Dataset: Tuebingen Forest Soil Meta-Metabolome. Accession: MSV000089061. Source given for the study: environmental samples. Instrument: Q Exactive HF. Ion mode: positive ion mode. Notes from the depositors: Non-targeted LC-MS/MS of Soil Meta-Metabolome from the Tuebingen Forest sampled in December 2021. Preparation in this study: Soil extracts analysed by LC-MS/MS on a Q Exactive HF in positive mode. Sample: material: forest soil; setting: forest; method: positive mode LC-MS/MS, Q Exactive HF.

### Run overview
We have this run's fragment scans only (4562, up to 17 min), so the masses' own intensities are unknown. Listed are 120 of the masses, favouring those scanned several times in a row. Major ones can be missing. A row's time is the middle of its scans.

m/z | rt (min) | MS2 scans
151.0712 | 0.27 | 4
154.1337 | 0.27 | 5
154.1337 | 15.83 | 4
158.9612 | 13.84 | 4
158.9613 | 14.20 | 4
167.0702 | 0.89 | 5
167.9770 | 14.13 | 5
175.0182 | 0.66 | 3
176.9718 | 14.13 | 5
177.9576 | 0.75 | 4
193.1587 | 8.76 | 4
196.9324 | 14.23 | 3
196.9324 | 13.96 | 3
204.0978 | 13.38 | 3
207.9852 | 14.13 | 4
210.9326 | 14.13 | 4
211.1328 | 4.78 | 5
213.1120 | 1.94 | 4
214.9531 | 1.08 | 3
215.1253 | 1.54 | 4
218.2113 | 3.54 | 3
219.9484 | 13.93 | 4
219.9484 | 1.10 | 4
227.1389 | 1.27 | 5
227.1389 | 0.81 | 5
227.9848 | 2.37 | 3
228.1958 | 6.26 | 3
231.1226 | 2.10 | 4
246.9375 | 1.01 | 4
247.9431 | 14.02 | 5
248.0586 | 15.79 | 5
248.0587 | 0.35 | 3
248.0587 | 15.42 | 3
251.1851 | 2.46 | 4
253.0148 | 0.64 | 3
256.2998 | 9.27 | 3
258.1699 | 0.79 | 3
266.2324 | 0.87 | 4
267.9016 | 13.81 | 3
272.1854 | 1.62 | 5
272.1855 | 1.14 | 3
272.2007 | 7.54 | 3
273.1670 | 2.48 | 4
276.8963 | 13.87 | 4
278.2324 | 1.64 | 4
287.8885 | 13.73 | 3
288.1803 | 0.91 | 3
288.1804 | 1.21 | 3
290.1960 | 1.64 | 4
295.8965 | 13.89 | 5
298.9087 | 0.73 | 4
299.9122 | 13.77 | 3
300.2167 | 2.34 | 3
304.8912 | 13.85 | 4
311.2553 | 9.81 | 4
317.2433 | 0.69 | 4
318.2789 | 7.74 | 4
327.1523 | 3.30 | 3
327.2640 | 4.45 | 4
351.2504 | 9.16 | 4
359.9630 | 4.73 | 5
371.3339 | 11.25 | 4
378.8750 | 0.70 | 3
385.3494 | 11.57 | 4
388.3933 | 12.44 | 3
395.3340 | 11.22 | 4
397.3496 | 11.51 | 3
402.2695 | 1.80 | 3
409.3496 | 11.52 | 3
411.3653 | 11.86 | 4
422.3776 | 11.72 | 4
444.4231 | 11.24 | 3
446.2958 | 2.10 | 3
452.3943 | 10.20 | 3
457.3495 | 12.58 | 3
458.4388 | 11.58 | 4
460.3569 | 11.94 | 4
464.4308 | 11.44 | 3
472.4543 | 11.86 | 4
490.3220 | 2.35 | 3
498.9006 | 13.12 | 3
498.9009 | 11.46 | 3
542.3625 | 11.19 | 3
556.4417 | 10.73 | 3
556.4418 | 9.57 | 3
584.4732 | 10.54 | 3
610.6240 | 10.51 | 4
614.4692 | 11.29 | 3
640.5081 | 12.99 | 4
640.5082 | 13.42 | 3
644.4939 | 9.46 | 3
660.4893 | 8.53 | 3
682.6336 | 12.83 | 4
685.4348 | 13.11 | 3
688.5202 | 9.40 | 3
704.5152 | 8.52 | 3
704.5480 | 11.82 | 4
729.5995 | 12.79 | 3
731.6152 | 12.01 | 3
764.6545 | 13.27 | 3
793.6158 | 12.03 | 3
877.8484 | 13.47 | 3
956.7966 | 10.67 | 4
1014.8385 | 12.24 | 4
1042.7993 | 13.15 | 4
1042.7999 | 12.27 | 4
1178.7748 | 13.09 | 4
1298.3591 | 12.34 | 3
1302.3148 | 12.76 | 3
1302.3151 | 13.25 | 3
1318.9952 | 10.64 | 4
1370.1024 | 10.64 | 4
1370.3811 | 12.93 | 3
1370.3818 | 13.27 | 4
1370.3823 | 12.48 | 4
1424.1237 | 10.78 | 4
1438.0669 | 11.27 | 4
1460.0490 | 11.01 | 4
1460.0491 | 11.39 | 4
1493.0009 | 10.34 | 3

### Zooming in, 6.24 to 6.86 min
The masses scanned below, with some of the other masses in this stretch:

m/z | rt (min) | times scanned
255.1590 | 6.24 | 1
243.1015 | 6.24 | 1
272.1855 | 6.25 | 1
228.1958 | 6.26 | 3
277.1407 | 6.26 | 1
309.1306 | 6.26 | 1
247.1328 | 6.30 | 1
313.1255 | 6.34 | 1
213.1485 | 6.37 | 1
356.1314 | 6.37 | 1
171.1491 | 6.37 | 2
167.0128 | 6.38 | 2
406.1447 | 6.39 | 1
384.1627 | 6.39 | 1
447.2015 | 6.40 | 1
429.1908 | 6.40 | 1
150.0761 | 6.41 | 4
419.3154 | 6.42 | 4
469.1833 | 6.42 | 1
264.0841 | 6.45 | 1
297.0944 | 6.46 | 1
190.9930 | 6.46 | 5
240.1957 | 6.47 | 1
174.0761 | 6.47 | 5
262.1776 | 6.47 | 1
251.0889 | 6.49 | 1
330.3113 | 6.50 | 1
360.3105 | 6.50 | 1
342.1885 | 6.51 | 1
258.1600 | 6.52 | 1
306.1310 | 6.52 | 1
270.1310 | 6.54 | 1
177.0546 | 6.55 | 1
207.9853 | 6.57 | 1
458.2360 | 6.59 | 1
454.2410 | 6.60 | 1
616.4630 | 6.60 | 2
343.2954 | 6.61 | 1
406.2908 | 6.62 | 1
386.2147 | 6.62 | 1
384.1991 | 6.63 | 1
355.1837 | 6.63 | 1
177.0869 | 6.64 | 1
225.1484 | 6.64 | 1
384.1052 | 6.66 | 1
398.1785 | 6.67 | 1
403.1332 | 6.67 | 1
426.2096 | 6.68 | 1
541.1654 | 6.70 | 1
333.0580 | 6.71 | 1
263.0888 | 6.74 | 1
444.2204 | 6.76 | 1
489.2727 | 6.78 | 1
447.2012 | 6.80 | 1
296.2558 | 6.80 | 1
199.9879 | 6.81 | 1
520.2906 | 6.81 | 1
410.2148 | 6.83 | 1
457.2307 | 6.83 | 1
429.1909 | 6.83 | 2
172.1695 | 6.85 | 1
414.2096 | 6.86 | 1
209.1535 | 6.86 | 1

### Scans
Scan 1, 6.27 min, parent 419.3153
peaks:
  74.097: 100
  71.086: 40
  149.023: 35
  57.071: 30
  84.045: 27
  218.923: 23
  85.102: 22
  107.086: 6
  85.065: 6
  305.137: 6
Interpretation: Likely formula C26H42O4 ([M+H]+, ion C26H43O4+). Some main peaks are unassigned, so the spectrum may be mixed.

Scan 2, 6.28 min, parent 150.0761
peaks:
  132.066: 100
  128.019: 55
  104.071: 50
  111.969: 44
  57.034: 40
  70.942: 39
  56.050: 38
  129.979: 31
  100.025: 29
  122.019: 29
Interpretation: Likely formula C5H11NO4 ([M+H]+, ion C5H12NO4+). Some main peaks are unassigned, so the spectrum may be mixed.

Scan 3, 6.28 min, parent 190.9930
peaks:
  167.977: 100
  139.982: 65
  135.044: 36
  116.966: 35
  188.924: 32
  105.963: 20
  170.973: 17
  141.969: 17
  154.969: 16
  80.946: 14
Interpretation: Reads as inorganic or metal-containing ion.

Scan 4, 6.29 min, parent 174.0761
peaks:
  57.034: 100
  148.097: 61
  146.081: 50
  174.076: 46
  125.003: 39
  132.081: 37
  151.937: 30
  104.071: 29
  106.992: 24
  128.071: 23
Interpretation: Best ion formula, uncertain: C7H12NO4+.

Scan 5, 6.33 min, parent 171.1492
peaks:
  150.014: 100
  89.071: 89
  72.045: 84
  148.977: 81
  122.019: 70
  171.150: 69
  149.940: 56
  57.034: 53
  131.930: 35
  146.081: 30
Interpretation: The ion is C9H19N2O+. Some main peaks are unassigned, so the spectrum may be mixed.

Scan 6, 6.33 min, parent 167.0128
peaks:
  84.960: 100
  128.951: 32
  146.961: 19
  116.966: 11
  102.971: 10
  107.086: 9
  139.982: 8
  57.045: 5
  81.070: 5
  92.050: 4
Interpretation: Reads as inorganic or metal-containing ion. This scan alone may not settle the call.

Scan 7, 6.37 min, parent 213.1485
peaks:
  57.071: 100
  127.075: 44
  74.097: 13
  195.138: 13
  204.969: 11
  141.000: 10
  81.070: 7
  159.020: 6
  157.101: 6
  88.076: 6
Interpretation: The ion is C12H21O3+. This ion alone may not settle the call.
Fragment ions:
- 57.071 = C4H9+
- 81.070 = C6H9+
- 127.075 = C7H11O2+
- 195.138 = C12H19O2+

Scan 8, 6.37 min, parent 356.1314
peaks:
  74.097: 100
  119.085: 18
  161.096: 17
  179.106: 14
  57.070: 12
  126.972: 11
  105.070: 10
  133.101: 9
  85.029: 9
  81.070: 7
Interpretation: Formula candidates: C20H22NO3S+, score 0.71; C14H23NNaO8+, score 0.27. If right, neutral C20H21NO3S, [M+H]+. If C20H22NO3S+: fragment formulas: 179.106 C11H15O2+, 161.096 C11H13O+, 133.101 C10H13+, 119.085 C9H11+, 105.070 C8H9+, 85.029 C4H5O2+, 81.070 C6H9+, 74.097 C4H12N+, 57.070 C4H9+.

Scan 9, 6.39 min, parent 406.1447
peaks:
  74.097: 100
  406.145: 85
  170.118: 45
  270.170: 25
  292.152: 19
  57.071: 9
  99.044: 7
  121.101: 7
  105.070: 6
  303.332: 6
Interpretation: By mass alone: 170.118 C9H16NO2+, 121.101 C9H13+, 105.070 C8H9+, 74.097 C4H12N+, 57.071 C4H9+.

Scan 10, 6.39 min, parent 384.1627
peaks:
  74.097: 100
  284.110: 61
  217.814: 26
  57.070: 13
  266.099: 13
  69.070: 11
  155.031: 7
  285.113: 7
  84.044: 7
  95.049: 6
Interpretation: By mass alone: 95.049 C6H7O+, 84.044 C4H6NO+, 74.097 C4H12N+, 69.070 C5H9+, 57.070 C4H9+.

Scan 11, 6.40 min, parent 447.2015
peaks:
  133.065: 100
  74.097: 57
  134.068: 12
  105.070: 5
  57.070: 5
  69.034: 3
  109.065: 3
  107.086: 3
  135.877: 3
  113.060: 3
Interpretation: Best ion formula, uncertain: C24H31O8+.
Fragment ions:
- 57.070 = C4H9+
- 105.070 = C8H9+
- 133.065 = C9H9O+

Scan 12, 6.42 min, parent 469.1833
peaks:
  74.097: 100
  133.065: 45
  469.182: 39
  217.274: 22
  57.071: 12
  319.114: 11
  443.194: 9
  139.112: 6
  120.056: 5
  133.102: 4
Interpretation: The ion is C24H30NaO8+. This ion alone may not settle the call. Some main peaks are unassigned, so the spectrum may be mixed.

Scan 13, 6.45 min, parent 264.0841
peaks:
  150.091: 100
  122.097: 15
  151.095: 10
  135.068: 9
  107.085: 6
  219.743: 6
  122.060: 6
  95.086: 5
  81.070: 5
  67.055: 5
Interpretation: By mass alone: 122.097 C8H12N+, 95.086 C7H11+, 81.070 C6H9+, 67.055 C5H7+.

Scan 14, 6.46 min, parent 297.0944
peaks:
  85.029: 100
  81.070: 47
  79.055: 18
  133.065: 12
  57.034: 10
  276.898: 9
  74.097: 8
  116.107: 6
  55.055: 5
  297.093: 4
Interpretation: By mass alone: 133.065 C9H9O+, 116.107 C6H14NO+, 85.029 C4H5O2+, 81.070 C6H9+, 79.055 C6H7+, 74.097 C4H12N+, 57.034 C3H5O+. Formula candidates: C12H18NaO7+, score 0.44; C18H17O2S+, score 0.23.

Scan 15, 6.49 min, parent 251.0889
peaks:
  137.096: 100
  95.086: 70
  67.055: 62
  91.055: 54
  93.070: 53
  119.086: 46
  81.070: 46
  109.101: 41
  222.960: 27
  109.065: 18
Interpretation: By mass alone: 137.096 C9H13O+, 119.086 C9H11+, 109.101 C8H13+, 109.065 C7H9O+, 95.086 C7H11+, 93.070 C7H9+, 91.055 C7H7+, 81.070 C6H9+, 67.055 C5H7+. Often a marker: 91.055 (benzyl or tropylium); isomers are possible.

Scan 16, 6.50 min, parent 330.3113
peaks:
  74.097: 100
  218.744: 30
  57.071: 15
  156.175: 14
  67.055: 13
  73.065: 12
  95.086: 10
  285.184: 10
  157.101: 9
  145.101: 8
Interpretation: By mass alone: 156.175 C10H22N+, 95.086 C7H11+, 74.097 C4H12N+, 73.065 C4H9O+.

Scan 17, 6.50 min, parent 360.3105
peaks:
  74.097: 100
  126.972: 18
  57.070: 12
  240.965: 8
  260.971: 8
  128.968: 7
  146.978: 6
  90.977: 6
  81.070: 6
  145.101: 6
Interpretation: Best ion formula, uncertain: C20H42NO4+.
Fragment ions:
- 57.070 = C4H9+
- 74.097 = C4H12N+
- 81.070 = C6H9+
- 145.101 = C11H13+

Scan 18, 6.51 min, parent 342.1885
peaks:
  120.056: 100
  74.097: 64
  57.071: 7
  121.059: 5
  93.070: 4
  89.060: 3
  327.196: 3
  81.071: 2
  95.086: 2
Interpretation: By mass alone: 120.056 C6H6N3+, 74.097 C4H12N+. Formula candidates: C13H24N7O4+, score 0.08.

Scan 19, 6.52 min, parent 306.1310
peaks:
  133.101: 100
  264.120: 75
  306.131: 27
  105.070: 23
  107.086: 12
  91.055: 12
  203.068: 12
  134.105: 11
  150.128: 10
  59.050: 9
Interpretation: Losses from the precursor: C2H2O to 264.120. By mass alone: 133.101 C10H13+, 107.086 C8H11+, 105.070 C8H9+, 91.055 C7H7+, 59.050 C3H7O+. Formula candidates: C12H24N3O2S2+, score 0.12.

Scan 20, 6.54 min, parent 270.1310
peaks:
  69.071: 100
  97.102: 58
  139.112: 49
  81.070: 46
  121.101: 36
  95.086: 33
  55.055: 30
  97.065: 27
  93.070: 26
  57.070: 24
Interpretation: By mass alone: 139.112 C9H15O+, 97.102 C7H13+, 97.065 C6H9O+, 95.086 C7H11+, 93.070 C7H9+, 81.070 C6H9+, 69.071 C5H9+, 57.070 C4H9+.

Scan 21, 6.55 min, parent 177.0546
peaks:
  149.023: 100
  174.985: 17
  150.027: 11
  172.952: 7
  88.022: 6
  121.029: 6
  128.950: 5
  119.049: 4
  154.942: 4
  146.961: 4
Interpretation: Likely formula C10H8O3 ([M+H]+, ion C10H9O3+). This scan alone may not settle the call.
Fragment ions:
- 119.049 = C8H7O+
- 121.029 = C7H5O2+
- 149.023 = C8H5O3+

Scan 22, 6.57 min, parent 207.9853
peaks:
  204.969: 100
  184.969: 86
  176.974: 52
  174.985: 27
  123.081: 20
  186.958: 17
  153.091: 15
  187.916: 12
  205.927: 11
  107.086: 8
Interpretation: Unknown.

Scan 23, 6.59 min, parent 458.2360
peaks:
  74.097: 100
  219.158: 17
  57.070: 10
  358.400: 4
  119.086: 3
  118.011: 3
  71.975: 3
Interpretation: By mass alone: 74.097 C4H12N+, 57.070 C4H9+.

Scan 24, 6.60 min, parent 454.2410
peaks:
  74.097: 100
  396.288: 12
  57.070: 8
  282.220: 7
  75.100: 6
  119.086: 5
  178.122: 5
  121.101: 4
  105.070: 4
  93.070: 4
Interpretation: By mass alone: 74.097 C4H12N+, 57.070 C4H9+.

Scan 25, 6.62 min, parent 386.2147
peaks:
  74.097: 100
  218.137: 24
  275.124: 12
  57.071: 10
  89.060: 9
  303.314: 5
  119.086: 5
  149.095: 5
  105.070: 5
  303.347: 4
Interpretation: By mass alone: 89.060 C4H9O2+, 74.097 C4H12N+, 57.071 C4H9+.

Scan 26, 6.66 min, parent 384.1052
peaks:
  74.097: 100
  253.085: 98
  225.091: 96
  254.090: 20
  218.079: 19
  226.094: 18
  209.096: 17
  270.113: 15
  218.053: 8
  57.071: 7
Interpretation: By mass alone: 74.097 C4H12N+.

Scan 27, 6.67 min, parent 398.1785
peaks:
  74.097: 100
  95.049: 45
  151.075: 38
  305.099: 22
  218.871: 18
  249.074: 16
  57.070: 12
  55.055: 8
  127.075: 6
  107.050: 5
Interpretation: By mass alone: 95.049 C6H7O+, 74.097 C4H12N+, 57.070 C4H9+.

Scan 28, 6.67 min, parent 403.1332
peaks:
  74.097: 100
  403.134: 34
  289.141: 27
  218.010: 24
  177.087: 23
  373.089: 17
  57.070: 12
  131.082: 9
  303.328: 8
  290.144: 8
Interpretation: By mass alone: 131.082 C5H11N2O2+, 74.097 C4H12N+, 57.070 C4H9+.

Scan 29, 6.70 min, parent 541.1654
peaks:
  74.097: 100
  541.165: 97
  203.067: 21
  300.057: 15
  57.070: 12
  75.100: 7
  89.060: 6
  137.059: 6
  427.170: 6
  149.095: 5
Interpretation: Level 4: C23H27F2N4O7P | [M+H]+.
Fragment ions:
- 57.070 = C4H9+
- 74.097 = C4H12N+
- 89.060 = C4H9O2+
- 300.057 = C8H13F2N3O5P+
- 541.165 = C23H28F2N4O7P+ (precursor)

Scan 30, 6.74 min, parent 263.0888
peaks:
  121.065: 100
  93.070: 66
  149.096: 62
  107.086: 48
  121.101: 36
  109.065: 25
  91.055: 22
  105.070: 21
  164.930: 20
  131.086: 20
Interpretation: By mass alone: 149.096 C10H13O+, 131.086 C10H11+, 121.101 C9H13+, 121.065 C8H9O+, 109.065 C7H9O+, 107.086 C8H11+, 105.070 C8H9+, 93.070 C7H9+, 91.055 C7H7+. Often a marker: 91.055 (benzyl or tropylium); isomers are possible. Formula candidates: C12H16NaO5+, score 0.12.

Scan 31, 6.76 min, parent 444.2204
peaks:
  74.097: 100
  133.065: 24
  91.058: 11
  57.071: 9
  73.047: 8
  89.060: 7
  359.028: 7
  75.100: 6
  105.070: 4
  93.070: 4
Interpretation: Formula candidates: C25H34NO4S+, score 0.58. If right, neutral C25H33NO4S, [M+H]+. If C25H34NO4S+: peaks explained: 133.065 C9H9O+, 105.070 C8H9+, 93.070 C7H9+, 91.058 C4H11S+, 74.097 C4H12N+, 57.071 C4H9+.

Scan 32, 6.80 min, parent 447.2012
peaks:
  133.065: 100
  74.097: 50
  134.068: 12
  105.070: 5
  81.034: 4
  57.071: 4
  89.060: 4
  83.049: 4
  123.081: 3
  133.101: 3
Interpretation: Best ion formula, uncertain: C24H31O8+.
Fragment ions:
- 105.070 = C8H9+
- 133.065 = C9H9O+

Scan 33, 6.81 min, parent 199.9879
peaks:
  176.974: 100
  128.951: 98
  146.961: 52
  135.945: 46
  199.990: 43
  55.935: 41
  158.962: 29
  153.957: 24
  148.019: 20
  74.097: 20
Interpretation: Reads as inorganic or metal-containing ion.

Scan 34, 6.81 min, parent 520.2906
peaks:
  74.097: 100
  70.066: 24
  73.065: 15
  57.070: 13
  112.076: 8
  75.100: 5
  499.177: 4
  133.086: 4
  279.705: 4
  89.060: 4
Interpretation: Formula candidates: C28H42NO8+, score 0.60. If C28H42NO8+: assigned ions: 73.065 C4H9O+, 57.070 C4H9+.

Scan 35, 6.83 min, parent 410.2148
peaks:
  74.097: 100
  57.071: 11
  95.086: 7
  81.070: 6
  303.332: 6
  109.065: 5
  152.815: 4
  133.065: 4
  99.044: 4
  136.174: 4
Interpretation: By mass alone: 95.086 C7H11+, 81.070 C6H9+, 74.097 C4H12N+. Formula candidates: C19H33NNaO7+, score 0.36; C25H32NO2S+, score 0.18.

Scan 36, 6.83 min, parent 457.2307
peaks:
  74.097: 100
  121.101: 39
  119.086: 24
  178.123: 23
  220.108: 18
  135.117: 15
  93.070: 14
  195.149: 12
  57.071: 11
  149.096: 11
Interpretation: By mass alone: 149.096 C10H13O+, 135.117 C10H15+, 121.101 C9H13+, 119.086 C9H11+, 93.070 C7H9+, 74.097 C4H12N+.

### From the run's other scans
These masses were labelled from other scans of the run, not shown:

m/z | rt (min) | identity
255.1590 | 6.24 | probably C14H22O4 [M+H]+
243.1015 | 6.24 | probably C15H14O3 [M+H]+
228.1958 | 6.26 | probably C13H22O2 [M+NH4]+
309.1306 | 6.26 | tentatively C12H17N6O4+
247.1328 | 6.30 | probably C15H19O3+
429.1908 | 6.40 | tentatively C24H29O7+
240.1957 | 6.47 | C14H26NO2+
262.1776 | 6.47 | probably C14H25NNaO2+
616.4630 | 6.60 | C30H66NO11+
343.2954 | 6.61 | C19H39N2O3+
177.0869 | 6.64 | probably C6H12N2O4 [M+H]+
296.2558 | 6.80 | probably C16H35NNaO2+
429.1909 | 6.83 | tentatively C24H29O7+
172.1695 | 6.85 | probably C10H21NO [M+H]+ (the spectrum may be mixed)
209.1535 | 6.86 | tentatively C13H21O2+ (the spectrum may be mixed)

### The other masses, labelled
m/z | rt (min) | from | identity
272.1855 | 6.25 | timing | probably [M+NH4]+ of the molecule that gives 255.1590 (C14H22O4)
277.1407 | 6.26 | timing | probably [M+Na]+ of the molecule that gives 255.1590 (C14H22O4)
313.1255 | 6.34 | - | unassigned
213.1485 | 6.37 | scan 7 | probably C12H21O3+
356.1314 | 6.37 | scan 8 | unassigned
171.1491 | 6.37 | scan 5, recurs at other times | probably C9H19N2O+ (the spectrum may be mixed) (perhaps background, or a peak's tail)
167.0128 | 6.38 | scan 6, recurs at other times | probably an inorganic or metal-containing ion (perhaps background, or a peak's tail)
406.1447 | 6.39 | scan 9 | unassigned
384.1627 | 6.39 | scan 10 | unassigned
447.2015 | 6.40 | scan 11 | tentatively C24H31O8+
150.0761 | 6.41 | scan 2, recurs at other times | probably C5H11NO4 [M+H]+ (the spectrum may be mixed) (perhaps background, or a peak's tail)
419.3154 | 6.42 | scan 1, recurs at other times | probably C26H42O4 [M+H]+ (the spectrum may be mixed) (perhaps background, or a peak's tail)
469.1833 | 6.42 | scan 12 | probably C24H30NaO8+ (the spectrum may be mixed)
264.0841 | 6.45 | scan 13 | unassigned
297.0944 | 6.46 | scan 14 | unassigned
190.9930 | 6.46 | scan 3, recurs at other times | probably an inorganic or metal-containing ion (perhaps background, or a peak's tail)
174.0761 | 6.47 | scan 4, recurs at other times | tentatively C7H12NO4+ (perhaps background, or a peak's tail)
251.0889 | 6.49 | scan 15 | unassigned
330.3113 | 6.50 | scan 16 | unassigned
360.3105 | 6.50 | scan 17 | tentatively C20H42NO4+
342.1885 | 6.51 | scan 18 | unassigned
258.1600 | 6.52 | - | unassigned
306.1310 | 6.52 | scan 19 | unassigned
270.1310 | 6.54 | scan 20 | unassigned
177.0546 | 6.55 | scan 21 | probably C10H8O3 [M+H]+
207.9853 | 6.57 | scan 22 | unassigned
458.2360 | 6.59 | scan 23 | unassigned
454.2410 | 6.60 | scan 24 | unassigned
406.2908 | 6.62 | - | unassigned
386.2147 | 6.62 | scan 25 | unassigned
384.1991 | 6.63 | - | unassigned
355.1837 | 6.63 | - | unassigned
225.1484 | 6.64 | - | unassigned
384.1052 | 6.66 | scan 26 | unassigned
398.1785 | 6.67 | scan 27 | unassigned
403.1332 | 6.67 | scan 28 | unassigned
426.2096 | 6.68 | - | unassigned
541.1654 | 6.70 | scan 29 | probably C23H27F2N4O7P [M+H]+
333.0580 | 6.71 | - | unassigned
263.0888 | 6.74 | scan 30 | unassigned
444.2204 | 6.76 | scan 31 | unassigned
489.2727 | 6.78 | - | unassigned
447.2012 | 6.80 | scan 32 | tentatively C24H31O8+
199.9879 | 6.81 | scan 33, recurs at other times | probably an inorganic or metal-containing ion (perhaps background, or a peak's tail)
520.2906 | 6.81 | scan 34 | unassigned
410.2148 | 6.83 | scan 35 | unassigned
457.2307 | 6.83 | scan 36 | unassigned
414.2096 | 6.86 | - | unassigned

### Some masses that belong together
- At 6.24 min, 3 masses probably come from one molecule, C14H22O4: 255.1590 [M+H]+, 277.1407 [M+Na]+ and 272.1855 [M+NH4]+.